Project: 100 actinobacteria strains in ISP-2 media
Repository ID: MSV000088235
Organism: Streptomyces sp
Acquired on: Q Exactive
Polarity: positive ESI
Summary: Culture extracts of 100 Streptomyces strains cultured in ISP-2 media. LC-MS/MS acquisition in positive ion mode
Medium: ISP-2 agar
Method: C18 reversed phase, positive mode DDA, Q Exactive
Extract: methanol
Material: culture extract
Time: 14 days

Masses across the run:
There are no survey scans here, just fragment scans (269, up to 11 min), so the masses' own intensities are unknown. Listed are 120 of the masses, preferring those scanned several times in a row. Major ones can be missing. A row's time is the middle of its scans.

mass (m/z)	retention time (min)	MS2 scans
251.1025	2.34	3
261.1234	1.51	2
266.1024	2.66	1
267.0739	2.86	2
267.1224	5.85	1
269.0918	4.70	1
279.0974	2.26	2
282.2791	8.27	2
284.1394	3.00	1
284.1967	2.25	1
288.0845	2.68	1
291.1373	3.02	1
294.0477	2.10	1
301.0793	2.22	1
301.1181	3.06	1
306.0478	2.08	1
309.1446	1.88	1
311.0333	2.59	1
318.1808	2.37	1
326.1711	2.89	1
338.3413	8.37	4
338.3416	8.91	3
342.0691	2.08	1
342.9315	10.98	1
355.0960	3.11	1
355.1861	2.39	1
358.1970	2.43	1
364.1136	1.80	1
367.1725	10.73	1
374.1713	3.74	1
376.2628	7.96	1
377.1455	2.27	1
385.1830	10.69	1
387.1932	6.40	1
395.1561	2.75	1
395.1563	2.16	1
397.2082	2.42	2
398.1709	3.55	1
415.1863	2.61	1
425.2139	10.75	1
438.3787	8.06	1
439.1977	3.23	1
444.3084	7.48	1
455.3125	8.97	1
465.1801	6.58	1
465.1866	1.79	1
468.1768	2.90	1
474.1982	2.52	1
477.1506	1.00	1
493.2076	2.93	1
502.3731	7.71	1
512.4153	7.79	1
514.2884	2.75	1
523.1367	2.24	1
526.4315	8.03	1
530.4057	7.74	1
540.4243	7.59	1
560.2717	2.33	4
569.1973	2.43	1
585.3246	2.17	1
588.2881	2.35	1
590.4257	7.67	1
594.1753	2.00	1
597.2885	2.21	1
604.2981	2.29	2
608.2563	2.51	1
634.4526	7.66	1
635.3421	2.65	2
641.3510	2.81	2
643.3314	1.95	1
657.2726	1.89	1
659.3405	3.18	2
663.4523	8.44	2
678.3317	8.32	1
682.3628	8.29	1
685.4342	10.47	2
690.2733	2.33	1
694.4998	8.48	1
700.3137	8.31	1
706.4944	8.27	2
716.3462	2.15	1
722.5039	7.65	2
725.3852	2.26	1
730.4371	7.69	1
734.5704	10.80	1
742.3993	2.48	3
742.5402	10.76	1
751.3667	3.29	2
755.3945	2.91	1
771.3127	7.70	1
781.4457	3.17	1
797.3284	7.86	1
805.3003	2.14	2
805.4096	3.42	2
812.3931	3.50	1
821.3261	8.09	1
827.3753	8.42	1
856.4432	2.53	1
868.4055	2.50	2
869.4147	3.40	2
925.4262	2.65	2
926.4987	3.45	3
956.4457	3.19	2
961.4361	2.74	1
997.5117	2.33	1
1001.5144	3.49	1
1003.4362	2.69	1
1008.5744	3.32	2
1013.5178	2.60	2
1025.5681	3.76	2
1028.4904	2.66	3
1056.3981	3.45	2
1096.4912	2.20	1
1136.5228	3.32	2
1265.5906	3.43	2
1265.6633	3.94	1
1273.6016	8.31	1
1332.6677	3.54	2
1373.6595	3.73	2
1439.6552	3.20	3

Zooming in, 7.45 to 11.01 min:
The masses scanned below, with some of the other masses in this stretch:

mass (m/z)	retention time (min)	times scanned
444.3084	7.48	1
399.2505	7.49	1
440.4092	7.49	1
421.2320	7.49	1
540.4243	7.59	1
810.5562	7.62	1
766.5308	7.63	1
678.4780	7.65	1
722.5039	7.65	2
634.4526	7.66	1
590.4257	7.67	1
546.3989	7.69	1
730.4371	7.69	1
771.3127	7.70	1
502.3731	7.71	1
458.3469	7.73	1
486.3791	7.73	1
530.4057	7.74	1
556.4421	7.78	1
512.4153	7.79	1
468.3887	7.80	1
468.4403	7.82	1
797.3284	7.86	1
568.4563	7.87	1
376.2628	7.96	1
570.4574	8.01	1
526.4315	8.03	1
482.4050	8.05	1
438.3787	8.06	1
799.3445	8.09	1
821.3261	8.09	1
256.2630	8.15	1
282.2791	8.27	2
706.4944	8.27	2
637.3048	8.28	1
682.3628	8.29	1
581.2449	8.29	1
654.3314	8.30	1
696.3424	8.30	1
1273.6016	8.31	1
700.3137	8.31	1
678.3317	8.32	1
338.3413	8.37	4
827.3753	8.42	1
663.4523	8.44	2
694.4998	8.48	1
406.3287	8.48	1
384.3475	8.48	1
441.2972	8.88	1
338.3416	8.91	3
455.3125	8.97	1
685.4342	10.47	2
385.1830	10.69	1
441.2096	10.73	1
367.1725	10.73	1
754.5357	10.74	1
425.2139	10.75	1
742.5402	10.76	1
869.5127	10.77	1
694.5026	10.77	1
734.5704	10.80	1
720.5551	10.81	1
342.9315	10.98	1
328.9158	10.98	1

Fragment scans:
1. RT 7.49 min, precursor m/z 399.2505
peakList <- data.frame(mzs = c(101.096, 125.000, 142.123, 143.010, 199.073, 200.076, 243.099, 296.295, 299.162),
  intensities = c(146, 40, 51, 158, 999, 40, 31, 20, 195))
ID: Neutral formula C18H39O7P ([M+H]+); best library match Tri(butoxyethyl)phosphate, SMILES CCCCOCCOP(=O)(OCCOCCCC)OCCOCCCC. No standard was run, so an isomer is possible.
Fragment ions: 125.000 C2H6O4P+ | 143.010 C2H8O5P+ | 199.073 C6H16O5P+ | 243.099 C8H20O6P+ | 299.162 C12H28O6P+

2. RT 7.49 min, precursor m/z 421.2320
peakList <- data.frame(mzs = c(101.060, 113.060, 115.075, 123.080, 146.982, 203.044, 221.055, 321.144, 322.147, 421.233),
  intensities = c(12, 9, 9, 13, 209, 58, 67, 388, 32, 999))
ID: Comes out with scan 1, and together they fit one molecule, C18H39O7P, as [M+H]+ there and [M+Na]+ here. So this ion is probably C18H39NaO7P+.
Chance of each structure for C18H39O7P [M+Na]+: 17% Tri(butoxyethyl)phosphate, CCCCOCCOP(=O)(OCCOCCCC)OCCOCCCC | 83% other
Fragment ions: 146.982 C2H5NaO4P+ | 203.044 C6H13NaO4P+ | 221.055 C6H15NaO5P+ | 321.144 C12H27NaO6P+ | 421.233 C18H39NaO7P+ precursor

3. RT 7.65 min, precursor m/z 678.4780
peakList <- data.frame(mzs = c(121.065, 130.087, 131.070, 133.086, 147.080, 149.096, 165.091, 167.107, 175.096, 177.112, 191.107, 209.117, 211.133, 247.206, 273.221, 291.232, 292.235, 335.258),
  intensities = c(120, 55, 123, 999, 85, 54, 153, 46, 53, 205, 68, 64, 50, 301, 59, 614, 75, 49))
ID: Ion formula C35H68NO11+; adduct and structure open. (p = 0.99).
Fragment ions: 121.065 C8H9O+ | 131.070 C6H11O3+ | 133.086 C6H13O3+ | 147.080 C10H11O+ | 149.096 C10H13O+ | 165.091 C10H13O2+ | 167.107 C10H15O2+ | 175.096 C8H15O4+ | 177.112 C8H17O4+ | 191.107 C12H15O2+ | 209.117 C12H17O3+ | 211.133 C12H19O3+ | 247.206 C17H27O+ | 273.221 C19H29O+ | 291.232 C19H31O2+ | 335.258 C21H35O3+

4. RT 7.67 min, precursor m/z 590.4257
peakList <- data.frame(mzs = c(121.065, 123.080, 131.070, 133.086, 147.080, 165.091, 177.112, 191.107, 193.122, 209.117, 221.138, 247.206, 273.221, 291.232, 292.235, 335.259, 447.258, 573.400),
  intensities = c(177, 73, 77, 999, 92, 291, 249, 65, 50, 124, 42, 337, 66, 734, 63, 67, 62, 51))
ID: [M+NH4]+ of C31H56O9; a weak lead is CCCCCCCCCc1ccc(OCCOCCOCCOCCOCCOCCOCCOCCO)cc1 or something close to it. (p = 0.52).
Chance of each structure for C31H56O9 [M+NH4]+: 32% CCCCCCCCCc1ccc(OCCOCCOCCOCCOCCOCCOCCOCCO)cc1 | 6% CCCCCCC(C)(C)c1ccc(OCCOCCOCCOCCOCCOCCOCCOCCO)cc1 | 4% CCC(C)CCC(CC)c1ccc(OCCOCCOCCOCCOCCOCCOCCOCCO)cc1 | 4% CCCCC(CCCC)c1ccc(OCCOCCOCCOCCOCCOCCOCCOCCO)cc1 | 3% CCCCCC(C)(CC)c1ccc(OCCOCCOCCOCCOCCOCCOCCOCCO)cc1 | 51% other
Fragment ions: 121.065 C8H9O+ | 123.080 C8H11O+ | 131.070 C6H11O3+ | 147.080 C10H11O+ | 165.091 C10H13O2+ | 191.107 C12H15O2+ | 193.122 C12H17O2+ | 209.117 C12H17O3+ | 247.206 C17H27O+ | 273.221 C19H29O+ | 291.232 C19H31O2+ | 447.258 C22H39O9+ | 573.400 C31H57O9+ (NH3 lost)

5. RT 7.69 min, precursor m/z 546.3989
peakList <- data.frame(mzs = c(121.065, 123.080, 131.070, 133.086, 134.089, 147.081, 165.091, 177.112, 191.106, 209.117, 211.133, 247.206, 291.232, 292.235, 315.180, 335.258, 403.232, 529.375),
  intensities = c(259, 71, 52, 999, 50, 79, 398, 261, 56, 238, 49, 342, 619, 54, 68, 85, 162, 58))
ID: [M+NH4]+ of C29H52O8; a weak lead is CCCCCCCCCc1ccc(OCCOCCOCCOCCOCCOCCOCCO)cc1 or something close to it. (p = 0.51).
Chance of each structure for C29H52O8 [M+NH4]+: 21% CCCCCCCCCc1ccc(OCCOCCOCCOCCOCCOCCOCCO)cc1 | 17% CCCCCCC(C)(C)c1ccc(OCCOCCOCCOCCOCCOCCOCCO)cc1 | 62% other
Fragment ions: 121.065 C8H9O+ | 123.080 C8H11O+ | 131.070 C6H11O3+ | 147.081 C10H11O+ | 165.091 C10H13O2+ | 191.106 C12H15O2+ | 209.117 C12H17O3+ | 211.133 C12H19O3+ | 247.206 C17H27O+ | 291.232 C19H31O2+ | 315.180 C16H27O6+ | 403.232 C20H35O8+ | 529.375 C29H53O8+ (NH3 lost)

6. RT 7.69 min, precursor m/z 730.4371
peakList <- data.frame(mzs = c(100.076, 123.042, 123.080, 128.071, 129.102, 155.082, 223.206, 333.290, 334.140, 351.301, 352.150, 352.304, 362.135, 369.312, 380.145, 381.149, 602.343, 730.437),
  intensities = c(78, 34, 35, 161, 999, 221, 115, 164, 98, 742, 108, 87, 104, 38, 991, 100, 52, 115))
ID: Likely formula C38H59N5O9 ([M+H]+, ion C38H60N5O9+). (p = 0.81).
Fragment ions: 100.076 C5H10NO+ | 128.071 C6H10NO2+ | 129.102 C6H13N2O+ | 155.082 C7H11N2O2+ | 223.206 C15H27O+ | 333.290 C21H37N2O+ | 334.140 C16H20N3O5+ | 351.301 C21H39N2O2+ | 352.150 C16H22N3O6+ | 362.135 C17H20N3O6+ | 602.343 C32H48N3O8+ | 730.437 C38H60N5O9+ precursor

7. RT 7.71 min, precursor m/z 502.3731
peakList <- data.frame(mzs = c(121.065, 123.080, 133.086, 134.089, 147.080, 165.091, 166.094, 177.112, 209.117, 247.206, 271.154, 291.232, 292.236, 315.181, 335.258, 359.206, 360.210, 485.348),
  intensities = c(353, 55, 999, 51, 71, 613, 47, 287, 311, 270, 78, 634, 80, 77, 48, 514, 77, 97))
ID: [M+NH4]+ of C27H48O7; a weak lead is CCCCCCCCCc1ccc(OCCOCCOCCOCCOCCOCCO)cc1 or something close to it. (p = 0.51).
Chance of each structure for C27H48O7 [M+NH4]+: 37% CCCCCCCCCc1ccc(OCCOCCOCCOCCOCCOCCO)cc1 | 29% CCCCCCC(C)(C)c1ccc(OCCOCCOCCOCCOCCOCCO)cc1 | 4% CCC(C)CCC(CC)c1ccc(OCCOCCOCCOCCOCCOCCO)cc1 | 30% other
Fragment ions: 121.065 C8H9O+ | 123.080 C8H11O+ | 147.080 C10H11O+ | 165.091 C10H13O2+ | 209.117 C12H17O3+ | 247.206 C17H27O+ | 271.154 C14H23O5+ | 315.181 C16H27O6+ | 359.206 C18H31O7+ | 485.348 C27H49O7+ (NH3 lost)

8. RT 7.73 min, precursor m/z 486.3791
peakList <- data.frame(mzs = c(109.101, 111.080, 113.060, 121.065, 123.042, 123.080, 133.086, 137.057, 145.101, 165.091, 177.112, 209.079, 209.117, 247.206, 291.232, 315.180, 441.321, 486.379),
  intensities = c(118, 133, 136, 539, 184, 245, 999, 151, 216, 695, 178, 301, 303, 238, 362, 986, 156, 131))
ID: Best ion formula, uncertain: C27H52NO6+. (p = 0.51).
Fragment ions: 109.101 C8H13+ | 111.080 C7H11O+ | 113.060 C6H9O2+ | 121.065 C8H9O+ | 123.080 C8H11O+ | 145.101 C11H13+ | 165.091 C10H13O2+ | 209.117 C12H17O3+ | 247.206 C17H27O+ | 315.180 C16H27O6+ | 441.321 C25H45O6+ (C2H7N lost) | 486.379 C27H52NO6+ precursor

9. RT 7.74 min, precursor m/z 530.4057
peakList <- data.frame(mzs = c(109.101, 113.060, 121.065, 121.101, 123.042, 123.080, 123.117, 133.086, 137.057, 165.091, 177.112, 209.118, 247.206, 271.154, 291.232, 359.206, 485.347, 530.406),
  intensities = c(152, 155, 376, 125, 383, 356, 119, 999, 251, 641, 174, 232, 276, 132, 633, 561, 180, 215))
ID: Losses from the precursor: C2H7N to 485.347. Ranked ion formulas (unconfirmed): C29H56NO7+, score 0.54. Under C29H56NO7+: assigned ions: 485.347 C27H49O7+, 359.206 C18H31O7+, 291.232 C19H31O2+, 271.154 C14H23O5+, 247.206 C17H27O+, 209.118 C12H17O3+, 165.091 C10H13O2+, 123.117 C9H15+, 123.080 C8H11O+, 121.101 C9H13+, 121.065 C8H9O+, 113.060 C6H9O2+, 109.101 C8H13+.

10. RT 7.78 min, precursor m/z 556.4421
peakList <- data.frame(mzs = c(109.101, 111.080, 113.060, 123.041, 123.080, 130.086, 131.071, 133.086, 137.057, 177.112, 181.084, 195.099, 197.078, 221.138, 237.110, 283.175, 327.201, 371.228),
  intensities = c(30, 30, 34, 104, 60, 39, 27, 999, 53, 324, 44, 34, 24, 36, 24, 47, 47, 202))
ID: [M+NH4]+ of C28H58O9; a weak lead is Octaethylene glycol monododecyl ether, CCCCCCCCCCCCOCCOCCOCCOCCOCCOCCOCCOCCO or something close to it. (p = 0.65). Likely class: Organooxygen compounds.
Fragment ions: 123.080 C8H11O+ | 133.086 C6H13O3+ | 177.112 C8H17O4+ | 283.175 C12H27O7+ | 327.201 C14H31O8+ | 371.228 C16H35O9+

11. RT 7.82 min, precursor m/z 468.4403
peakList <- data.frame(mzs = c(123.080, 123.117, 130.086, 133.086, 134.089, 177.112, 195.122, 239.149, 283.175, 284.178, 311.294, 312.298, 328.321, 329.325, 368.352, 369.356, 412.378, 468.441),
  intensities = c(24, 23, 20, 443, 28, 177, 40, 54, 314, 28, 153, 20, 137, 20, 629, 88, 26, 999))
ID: Likely formula C29H57NO3 ([M+H]+, ion C29H58NO3+). (p = 0.79).
Chance of each structure for C29H57NO3 [M+H]+: 47% CCCCCCCCCCCCCCCCCC(=O)OCCN1C(C)(C)CC(O)CC1(C)C | 53% other
Fragment ions: 311.294 C20H39O2+ | 328.321 C20H42NO2+ | 368.352 C23H46NO2+ | 412.378 C25H50NO3+ (C4H8 lost) | 468.441 C29H58NO3+ precursor

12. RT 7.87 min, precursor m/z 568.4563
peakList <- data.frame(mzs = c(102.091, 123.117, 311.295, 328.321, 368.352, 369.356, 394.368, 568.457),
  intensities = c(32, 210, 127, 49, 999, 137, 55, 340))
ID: Likely formula C33H61NO6 ([M+H]+, ion C33H62NO6+). (p = 0.85).
Chance of each structure for C33H61NO6 [M+H]+: 21% CCCCCCCCCCCCCCCCCC(=O)OCCN1C(C)(C)CC(OC(=O)CCC(=O)O)CC1(C)C (in silico) | 79% other
Fragment ions: 123.117 C9H15+ | 311.295 C20H39O2+ | 328.321 C20H42NO2+ | 368.352 C23H46NO2+ | 394.368 C25H48NO2+ | 568.457 C33H62NO6+ precursor

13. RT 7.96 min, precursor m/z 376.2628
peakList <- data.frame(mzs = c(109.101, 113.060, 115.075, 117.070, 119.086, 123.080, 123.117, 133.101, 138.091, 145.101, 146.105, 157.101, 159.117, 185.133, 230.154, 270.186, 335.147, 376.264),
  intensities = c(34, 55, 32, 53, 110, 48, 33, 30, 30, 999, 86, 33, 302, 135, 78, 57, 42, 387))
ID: Best ion formula, uncertain: C26H34NO+. A better scan would help confirm this. (p = 0.75).
Fragment ions: 117.070 C9H9+ | 119.086 C9H11+ | 123.080 C8H11O+ | 145.101 C11H13+ | 159.117 C12H15+ | 185.133 C14H17+ | 230.154 C15H20NO+ | 270.186 C18H24NO+ | 376.264 C26H34NO+ precursor

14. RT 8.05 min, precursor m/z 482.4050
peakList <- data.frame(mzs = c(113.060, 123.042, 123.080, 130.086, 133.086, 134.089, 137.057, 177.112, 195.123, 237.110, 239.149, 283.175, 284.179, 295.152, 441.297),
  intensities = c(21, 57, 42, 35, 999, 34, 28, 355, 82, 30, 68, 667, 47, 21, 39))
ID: Likely formula C25H52O7 ([M+NH4]+, ion C25H56NO7+). (p = 0.90).
Chance of each structure for C25H52O7 [M+NH4]+: 24% CCCCCCCCCCCCCOCCOCCOCCOCCOCCOCCO | 8% CCCCCCCCCCCC(C)OCCOCCOCCOCCOCCOCCO (in silico) | 68% other
Fragment ions: 123.080 C8H11O+ | 195.123 C8H19O5+ | 239.149 C10H23O6+ | 283.175 C12H27O7+

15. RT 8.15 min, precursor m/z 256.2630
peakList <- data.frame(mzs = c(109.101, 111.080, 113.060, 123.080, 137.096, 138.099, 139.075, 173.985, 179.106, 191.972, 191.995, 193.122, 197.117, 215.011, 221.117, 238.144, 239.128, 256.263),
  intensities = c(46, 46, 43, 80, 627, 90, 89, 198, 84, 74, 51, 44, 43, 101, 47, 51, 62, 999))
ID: Unknown.

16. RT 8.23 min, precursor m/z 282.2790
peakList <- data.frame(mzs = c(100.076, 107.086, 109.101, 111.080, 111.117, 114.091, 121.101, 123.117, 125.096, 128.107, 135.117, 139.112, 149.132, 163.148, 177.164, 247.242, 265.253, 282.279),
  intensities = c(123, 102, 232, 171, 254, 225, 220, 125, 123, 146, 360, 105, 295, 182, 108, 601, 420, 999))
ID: A weak lead: FA 18:1 amide, C18H35NO, [M+H]+. (p = 0.52).
Fragment ions: 100.076 C5H10NO+ | 107.086 C8H11+ | 109.101 C8H13+ | 111.080 C7H11O+ | 111.117 C8H15+ | 114.091 C6H12NO+ | 121.101 C9H13+ | 123.117 C9H15+ | 125.096 C8H13O+ | 128.107 C7H14NO+ | 135.117 C10H15+ | 139.112 C9H15O+ | 149.132 C11H17+ | 247.242 C18H31+ (H2O + NH3 lost) | 265.253 C18H33O+ (NH3 lost) | 282.279 C18H36NO+ precursor

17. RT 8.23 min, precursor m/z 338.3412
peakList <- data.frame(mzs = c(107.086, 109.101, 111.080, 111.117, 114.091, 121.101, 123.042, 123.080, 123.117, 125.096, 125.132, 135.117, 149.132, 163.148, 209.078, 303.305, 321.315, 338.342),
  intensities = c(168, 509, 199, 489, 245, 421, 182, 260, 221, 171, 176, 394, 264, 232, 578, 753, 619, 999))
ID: A weak lead: FA 22:1 amide, C22H43NO, [M+H]+. (p = 0.58).
Fragment ions: 107.086 C8H11+ | 109.101 C8H13+ | 111.080 C7H11O+ | 111.117 C8H15+ | 114.091 C6H12NO+ | 121.101 C9H13+ | 123.080 C8H11O+ | 123.117 C9H15+ | 125.096 C8H13O+ | 125.132 C9H17+ | 135.117 C10H15+ | 149.132 C11H17+ | 163.148 C12H19+ | 303.305 C22H39+ (H2O + NH3 lost) | 321.315 C22H41O+ (NH3 lost) | 338.342 C22H44NO+ precursor

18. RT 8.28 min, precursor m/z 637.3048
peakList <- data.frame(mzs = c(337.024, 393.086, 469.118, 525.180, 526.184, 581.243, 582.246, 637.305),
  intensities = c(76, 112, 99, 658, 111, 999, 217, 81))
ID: Best ion formula, uncertain: C33H51O8P2+. (p = 0.58).
Chance of each structure for C33H50O8P2 [M+H]+: 47% CC(C)(C)c1ccc(OP2(=O)OCC3(CO2)COP(=O)(Oc2ccc(C(C)(C)C)cc2C(C)(C)C)OC3)c(C(C)(C)C)c1 | 53% other
Fragment ions: 337.024 C11H15O8P2+ | 393.086 C15H23O8P2+ | 469.118 C21H27O8P2+ | 525.180 C25H35O8P2+ | 581.243 C29H43O8P2+ (C4H8 lost) | 637.305 C33H51O8P2+ precursor

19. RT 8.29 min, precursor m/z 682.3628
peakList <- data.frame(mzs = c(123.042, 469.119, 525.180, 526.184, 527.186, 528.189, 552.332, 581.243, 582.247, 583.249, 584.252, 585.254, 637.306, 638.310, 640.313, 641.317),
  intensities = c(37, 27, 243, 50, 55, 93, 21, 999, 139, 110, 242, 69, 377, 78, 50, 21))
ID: Losses from the precursor: C2H7N to 637.306. Ranked ion formulas (unconfirmed): C35H56NO10S+, score 0.09.

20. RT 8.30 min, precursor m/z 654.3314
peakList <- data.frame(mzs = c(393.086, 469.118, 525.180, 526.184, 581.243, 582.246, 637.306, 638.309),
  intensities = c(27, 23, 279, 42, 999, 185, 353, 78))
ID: Best ion formula, uncertain: C33H54NO8P2+. The call may need more than this one scan. (p = 0.65).
Chance of each structure for C33H50O8P2 [M+NH4]+: 30% CC(C)(C)c1ccc(OP2(=O)OCC3(CO2)COP(=O)(Oc2ccc(C(C)(C)C)cc2C(C)(C)C)OC3)c(C(C)(C)C)c1 | 70% other
Fragment ions: 525.180 C25H35O8P2+ | 581.243 C29H43O8P2+ (C4H11N lost) | 637.306 C33H51O8P2+ (NH3 lost)

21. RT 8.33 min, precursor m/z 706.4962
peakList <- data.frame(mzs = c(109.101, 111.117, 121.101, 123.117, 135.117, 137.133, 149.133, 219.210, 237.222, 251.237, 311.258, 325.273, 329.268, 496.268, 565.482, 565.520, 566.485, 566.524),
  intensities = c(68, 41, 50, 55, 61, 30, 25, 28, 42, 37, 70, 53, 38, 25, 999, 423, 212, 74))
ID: Small ions: 135.117 C10H15+, 123.117 C9H15+, 121.101 C9H13+, 109.101 C8H13+.

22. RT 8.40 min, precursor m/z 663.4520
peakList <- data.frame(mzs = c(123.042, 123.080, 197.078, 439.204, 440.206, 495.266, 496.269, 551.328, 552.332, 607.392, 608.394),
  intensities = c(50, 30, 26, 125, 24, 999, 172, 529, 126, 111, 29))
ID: [M+H]+ of C42H63O4P, probably Tris(2,4-di-tert-butylphenyl)phosphate, CC(C)(C)c1ccc(OP(=O)(Oc2ccc(C(C)(C)C)cc2C(C)(C)C)Oc2ccc(C(C)(C)C)cc2C(C)(C)C)c(C(C)(C)C)c1. (p = 0.83).
Chance of each structure for C42H63O4P [M+H]+: 83% Tris(2,4-di-tert-butylphenyl)phosphate, CC(C)(C)c1ccc(OP(=O)(Oc2ccc(C(C)(C)C)cc2C(C)(C)C)Oc2ccc(C(C)(C)C)cc2C(C)(C)C)c(C(C)(C)C)c1 | 17% other
Fragment ions: 439.204 C26H32O4P+ | 495.266 C30H40O4P+ | 551.328 C34H48O4P+ | 607.392 C38H56O4P+ (C4H8 lost)

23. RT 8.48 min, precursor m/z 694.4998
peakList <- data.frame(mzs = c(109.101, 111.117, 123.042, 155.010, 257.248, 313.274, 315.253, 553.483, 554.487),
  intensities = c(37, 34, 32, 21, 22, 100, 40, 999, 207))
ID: Ion formula C36H73NO9P+; adduct and structure open. (p = 0.92).
Fragment ions: 313.274 C19H37O3+ | 553.483 C34H65O5+

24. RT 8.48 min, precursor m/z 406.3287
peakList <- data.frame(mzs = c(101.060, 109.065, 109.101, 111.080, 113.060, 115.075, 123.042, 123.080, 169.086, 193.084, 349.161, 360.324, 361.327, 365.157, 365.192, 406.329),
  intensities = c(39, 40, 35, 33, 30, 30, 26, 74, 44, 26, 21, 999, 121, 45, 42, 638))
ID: Likely formula C23H45NO3 ([M+Na]+, ion C23H45NNaO3+). This ion alone may not settle the call. (p = 0.91).
Fragment ions: 109.065 C7H9O+ | 123.080 C8H11O+ | 169.086 C9H13O3+ | 360.324 C22H43NNaO+ (CH2O2 lost) | 406.329 C23H45NNaO3+ precursor

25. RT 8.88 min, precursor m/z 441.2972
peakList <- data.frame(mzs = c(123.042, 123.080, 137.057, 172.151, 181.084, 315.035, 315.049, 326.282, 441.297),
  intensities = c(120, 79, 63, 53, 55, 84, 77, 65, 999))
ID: Best ion formula, uncertain: C26H42NaO4+. (p = 0.72).
Chance of each structure for C26H42O4 [M+Na]+: 27% CCCCC=CCCCCCCCCCCCCCC1=C(O)C(=O)C(C)=C(O)C1=O | 3% CCCCCCCCC=CCCCCCCCCCC1=C(O)C(=O)C=C(OC)C1=O | 70% other
Fragment ions: 123.042 C5H8NaO2+ | 123.080 C8H11O+ | 137.057 C6H10NaO2+ | 181.084 C8H14NaO3+ | 441.297 C26H42NaO4+ precursor

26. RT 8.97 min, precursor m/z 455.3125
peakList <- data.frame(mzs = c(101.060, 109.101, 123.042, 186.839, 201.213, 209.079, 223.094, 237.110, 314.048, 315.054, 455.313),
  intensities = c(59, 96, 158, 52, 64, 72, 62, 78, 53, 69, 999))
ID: Best ion formula, uncertain: C27H44NaO4+. A better scan would help confirm this. (p = 0.69).
Fragment ions: 101.060 C5H9O2+ | 109.101 C8H13+ | 123.042 C5H8NaO2+ | 209.079 C9H14NaO4+ | 223.094 C10H16NaO4+ | 237.110 C11H18NaO4+ | 455.313 C27H44NaO4+ precursor

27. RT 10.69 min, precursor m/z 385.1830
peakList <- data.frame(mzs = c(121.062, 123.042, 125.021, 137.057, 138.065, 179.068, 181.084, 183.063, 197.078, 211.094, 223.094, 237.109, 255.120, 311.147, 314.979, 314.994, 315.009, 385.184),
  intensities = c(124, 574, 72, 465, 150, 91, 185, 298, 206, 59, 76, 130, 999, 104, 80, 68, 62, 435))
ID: Best ion formula, uncertain: C17H30NaO8+. (p = 0.60).
Fragment ions: 121.062 C6H10NaO+ | 123.042 C5H8NaO2+ | 125.021 C4H6NaO3+ | 137.057 C6H10NaO2+ | 179.068 C8H12NaO3+ | 181.084 C8H14NaO3+ | 183.063 C7H12NaO4+ | 197.078 C8H14NaO4+ | 211.094 C9H16NaO4+ | 223.094 C10H16NaO4+ | 237.109 C11H18NaO4+ | 255.120 C11H20NaO5+ | 311.147 C14H24NaO6+ (C3H6O2 lost) | 385.184 C17H30NaO8+ precursor

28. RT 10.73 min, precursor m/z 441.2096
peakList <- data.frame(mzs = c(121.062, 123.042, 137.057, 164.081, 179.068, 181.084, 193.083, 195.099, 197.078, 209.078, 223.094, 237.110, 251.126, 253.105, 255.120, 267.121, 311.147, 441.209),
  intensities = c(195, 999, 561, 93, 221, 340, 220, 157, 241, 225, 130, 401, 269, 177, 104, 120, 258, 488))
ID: Likely formula C20H34O9 ([M+Na]+, ion C20H34NaO9+). (p = 0.86).
Fragment ions: 121.062 C6H10NaO+ | 123.042 C5H8NaO2+ | 137.057 C6H10NaO2+ | 179.068 C8H12NaO3+ | 181.084 C8H14NaO3+ | 193.083 C9H14NaO3+ | 195.099 C9H16NaO3+ | 197.078 C8H14NaO4+ | 209.078 C9H14NaO4+ | 223.094 C10H16NaO4+ | 237.110 C11H18NaO4+ | 251.126 C12H20NaO4+ | 253.105 C11H18NaO5+ | 255.120 C11H20NaO5+ | 267.121 C12H20NaO5+ | 311.147 C14H24NaO6+ | 441.209 C20H34NaO9+ precursor

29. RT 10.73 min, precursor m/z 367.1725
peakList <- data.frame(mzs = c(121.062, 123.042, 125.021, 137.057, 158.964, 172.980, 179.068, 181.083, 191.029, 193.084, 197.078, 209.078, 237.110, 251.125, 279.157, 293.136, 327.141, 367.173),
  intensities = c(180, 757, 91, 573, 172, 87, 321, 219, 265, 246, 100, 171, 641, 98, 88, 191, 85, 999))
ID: Likely formula C17H28O7 ([M+Na]+, ion C17H28NaO7+). (p = 0.82).
Fragment ions: 121.062 C6H10NaO+ | 123.042 C5H8NaO2+ | 125.021 C4H6NaO3+ | 137.057 C6H10NaO2+ | 179.068 C8H12NaO3+ | 181.083 C8H14NaO3+ | 193.084 C9H14NaO3+ | 197.078 C8H14NaO4+ | 209.078 C9H14NaO4+ | 237.110 C11H18NaO4+ | 251.125 C12H20NaO4+ | 279.157 C14H24NaO4+ (C3H4O3 lost) | 293.136 C14H22NaO5+ (C3H6O2 lost) | 327.141 C14H24NaO7+ (C3H4 lost) | 367.173 C17H28NaO7+ precursor

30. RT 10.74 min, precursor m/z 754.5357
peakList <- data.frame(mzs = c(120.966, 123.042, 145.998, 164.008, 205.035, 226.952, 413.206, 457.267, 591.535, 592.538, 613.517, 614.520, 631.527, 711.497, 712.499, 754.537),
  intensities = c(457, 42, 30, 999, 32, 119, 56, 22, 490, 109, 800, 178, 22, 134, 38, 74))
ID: Likely formula C40H78NO8P ([M+Na]+, ion C40H78NNaO8P+). (p = 0.96).
Fragment ions: 123.042 C5H8NaO2+ | 164.008 C2H8NNaO4P+ | 413.206 C19H35NaO6P+ | 613.517 C38H70NaO4+ | 711.497 C38H73NaO8P+ (C2H5N lost) | 754.537 C40H78NNaO8P+ precursor

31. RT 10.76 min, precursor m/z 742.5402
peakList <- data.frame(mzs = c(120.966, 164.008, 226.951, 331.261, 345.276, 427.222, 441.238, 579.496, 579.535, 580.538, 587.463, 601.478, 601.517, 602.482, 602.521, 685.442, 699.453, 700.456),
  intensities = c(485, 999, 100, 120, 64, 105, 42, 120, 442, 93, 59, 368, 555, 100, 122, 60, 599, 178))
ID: Likely formula C39H78NO8P ([M+Na]+, ion C39H78NNaO8P+). A better scan would help confirm this. (p = 0.79).
Fragment ions: 164.008 C2H8NNaO4P+ | 331.261 C20H36NaO2+ | 345.276 C21H38NaO2+ | 427.222 C20H37NaO6P+ | 441.238 C21H39NaO6P+ | 601.517 C37H70NaO4+

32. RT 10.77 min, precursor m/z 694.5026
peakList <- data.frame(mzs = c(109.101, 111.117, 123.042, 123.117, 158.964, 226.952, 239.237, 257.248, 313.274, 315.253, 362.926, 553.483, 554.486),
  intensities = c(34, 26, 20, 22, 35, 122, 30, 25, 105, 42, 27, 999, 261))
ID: Ion formula C36H73NO9P+; adduct and structure open. (p = 0.92).
Fragment ions: 313.274 C19H37O3+ | 315.253 C18H35O4+ | 553.483 C34H65O5+

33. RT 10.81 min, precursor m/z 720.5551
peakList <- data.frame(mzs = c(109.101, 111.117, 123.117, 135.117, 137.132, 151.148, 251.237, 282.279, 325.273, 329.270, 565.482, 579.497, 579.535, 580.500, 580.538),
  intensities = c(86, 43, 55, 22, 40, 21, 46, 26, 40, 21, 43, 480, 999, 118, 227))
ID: PE 34:0, C39H78NO8P, [M+H]+; phosphatidylethanolamine by its class-specific fragments.
Fragment ions: 109.101 C8H13+ | 111.117 C8H15+ | 123.117 C9H15+ | 137.132 C10H17+ | 251.237 C17H31O+ | 565.482 C35H65O5+ | 579.497 C36H67O5+ | 579.535 C37H71O4+

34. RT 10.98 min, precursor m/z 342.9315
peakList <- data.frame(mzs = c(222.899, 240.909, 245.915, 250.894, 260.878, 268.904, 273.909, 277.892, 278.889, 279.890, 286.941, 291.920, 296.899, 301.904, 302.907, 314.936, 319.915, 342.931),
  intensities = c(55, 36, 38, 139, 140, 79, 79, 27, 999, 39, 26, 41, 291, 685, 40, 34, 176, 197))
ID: Likely inorganic or metal-containing ion. (p = 0.80)

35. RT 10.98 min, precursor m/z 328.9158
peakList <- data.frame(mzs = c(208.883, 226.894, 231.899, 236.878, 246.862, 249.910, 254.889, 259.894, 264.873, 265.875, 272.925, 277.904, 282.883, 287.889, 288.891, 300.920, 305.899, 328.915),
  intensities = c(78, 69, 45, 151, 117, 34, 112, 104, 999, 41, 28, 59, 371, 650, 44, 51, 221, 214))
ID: Likely inorganic or metal-containing ion. (p = 0.80)

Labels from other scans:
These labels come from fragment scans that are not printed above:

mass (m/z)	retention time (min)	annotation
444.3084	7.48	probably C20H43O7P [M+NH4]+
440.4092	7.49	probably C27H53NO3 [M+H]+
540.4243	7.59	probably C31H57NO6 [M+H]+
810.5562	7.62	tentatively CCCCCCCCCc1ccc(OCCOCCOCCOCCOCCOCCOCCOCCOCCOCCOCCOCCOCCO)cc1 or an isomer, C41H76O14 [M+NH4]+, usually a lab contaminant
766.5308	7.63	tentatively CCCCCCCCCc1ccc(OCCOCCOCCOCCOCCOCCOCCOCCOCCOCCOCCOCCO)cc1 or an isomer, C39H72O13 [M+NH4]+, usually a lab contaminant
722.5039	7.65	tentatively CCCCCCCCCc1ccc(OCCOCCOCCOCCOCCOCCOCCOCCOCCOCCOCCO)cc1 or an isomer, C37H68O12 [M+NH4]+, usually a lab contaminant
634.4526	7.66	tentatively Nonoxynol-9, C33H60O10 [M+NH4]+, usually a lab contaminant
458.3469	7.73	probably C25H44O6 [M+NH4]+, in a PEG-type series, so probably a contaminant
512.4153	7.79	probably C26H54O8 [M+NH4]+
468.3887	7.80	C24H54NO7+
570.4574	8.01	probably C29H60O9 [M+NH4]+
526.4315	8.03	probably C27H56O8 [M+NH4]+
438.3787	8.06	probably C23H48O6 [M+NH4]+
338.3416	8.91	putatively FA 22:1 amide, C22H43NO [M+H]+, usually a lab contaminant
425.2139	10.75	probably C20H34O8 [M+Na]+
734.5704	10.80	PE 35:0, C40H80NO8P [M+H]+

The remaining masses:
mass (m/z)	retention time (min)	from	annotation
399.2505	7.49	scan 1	putatively Tri(butoxyethyl)phosphate, C18H39O7P [M+H]+, usually a lab contaminant
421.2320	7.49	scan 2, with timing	probably [M+Na]+ of the molecule that gives 399.2505 (putatively Tri(butoxyethyl)phosphate), usually a lab contaminant
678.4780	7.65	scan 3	C35H68NO11+, in a PEG-type series, so probably a contaminant
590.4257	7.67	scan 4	tentatively CCCCCCCCCc1ccc(OCCOCCOCCOCCOCCOCCOCCOCCO)cc1 or an isomer, C31H56O9 [M+NH4]+, usually a lab contaminant
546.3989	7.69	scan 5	tentatively CCCCCCCCCc1ccc(OCCOCCOCCOCCOCCOCCOCCO)cc1 or an isomer, C29H52O8 [M+NH4]+, usually a lab contaminant
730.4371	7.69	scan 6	probably C38H59N5O9 [M+H]+
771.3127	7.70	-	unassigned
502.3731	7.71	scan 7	tentatively CCCCCCCCCc1ccc(OCCOCCOCCOCCOCCOCCO)cc1 or an isomer, C27H48O7 [M+NH4]+, usually a lab contaminant
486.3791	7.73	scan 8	tentatively C27H52NO6+
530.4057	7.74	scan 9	unassigned
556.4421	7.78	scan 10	tentatively Octaethylene glycol monododecyl ether or an isomer, C28H58O9 [M+NH4]+, usually a lab contaminant
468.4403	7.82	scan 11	probably C29H57NO3 [M+H]+
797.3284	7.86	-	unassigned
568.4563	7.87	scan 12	probably C33H61NO6 [M+H]+
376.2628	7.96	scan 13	tentatively C26H34NO+
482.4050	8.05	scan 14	probably C25H52O7 [M+NH4]+
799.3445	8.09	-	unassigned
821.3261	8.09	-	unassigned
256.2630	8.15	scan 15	unassigned
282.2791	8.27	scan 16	tentatively FA 18:1 amide, C18H35NO [M+H]+, usually a lab contaminant
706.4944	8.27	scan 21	unassigned
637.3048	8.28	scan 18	tentatively C33H51O8P2+
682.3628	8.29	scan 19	unassigned
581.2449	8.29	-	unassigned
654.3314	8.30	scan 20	tentatively C33H54NO8P2+
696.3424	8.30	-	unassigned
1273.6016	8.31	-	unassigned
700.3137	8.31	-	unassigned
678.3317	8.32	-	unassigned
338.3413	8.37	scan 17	tentatively FA 22:1 amide, C22H43NO [M+H]+, usually a lab contaminant
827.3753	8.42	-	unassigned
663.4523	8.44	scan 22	likely Tris(2,4-di-tert-butylphenyl)phosphate, C42H63O4P [M+H]+, usually a lab contaminant
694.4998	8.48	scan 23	C36H73NO9P+
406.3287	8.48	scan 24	probably C23H45NO3 [M+Na]+
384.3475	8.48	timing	probably [M+H]+ of the molecule that gives 406.3287 (C23H45NO3)
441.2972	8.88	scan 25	tentatively C26H42NaO4+
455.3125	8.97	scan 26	tentatively C27H44NaO4+
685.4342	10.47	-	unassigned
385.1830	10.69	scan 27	tentatively C17H30NaO8+
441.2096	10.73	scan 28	probably C20H34O9 [M+Na]+
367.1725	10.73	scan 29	probably C17H28O7 [M+Na]+
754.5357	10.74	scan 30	probably C40H78NO8P [M+Na]+
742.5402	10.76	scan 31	probably C39H78NO8P [M+Na]+
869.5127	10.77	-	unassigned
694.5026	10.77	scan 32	C36H73NO9P+
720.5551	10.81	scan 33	PE 34:0, C39H78NO8P [M+H]+
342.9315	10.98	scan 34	probably an inorganic or metal-containing ion
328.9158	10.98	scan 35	probably an inorganic or metal-containing ion

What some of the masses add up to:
- At 7.49 min, 2 masses probably come from one molecule, putatively Tri(butoxyethyl)phosphate (C18H39O7P), usually a lab contaminant: 399.2505 [M+H]+ and 421.2320 [M+Na]+.
- At 8.48 min, 2 masses probably come from one molecule, C23H45NO3: 406.3287 [M+Na]+ and 384.3475 [M+H]+.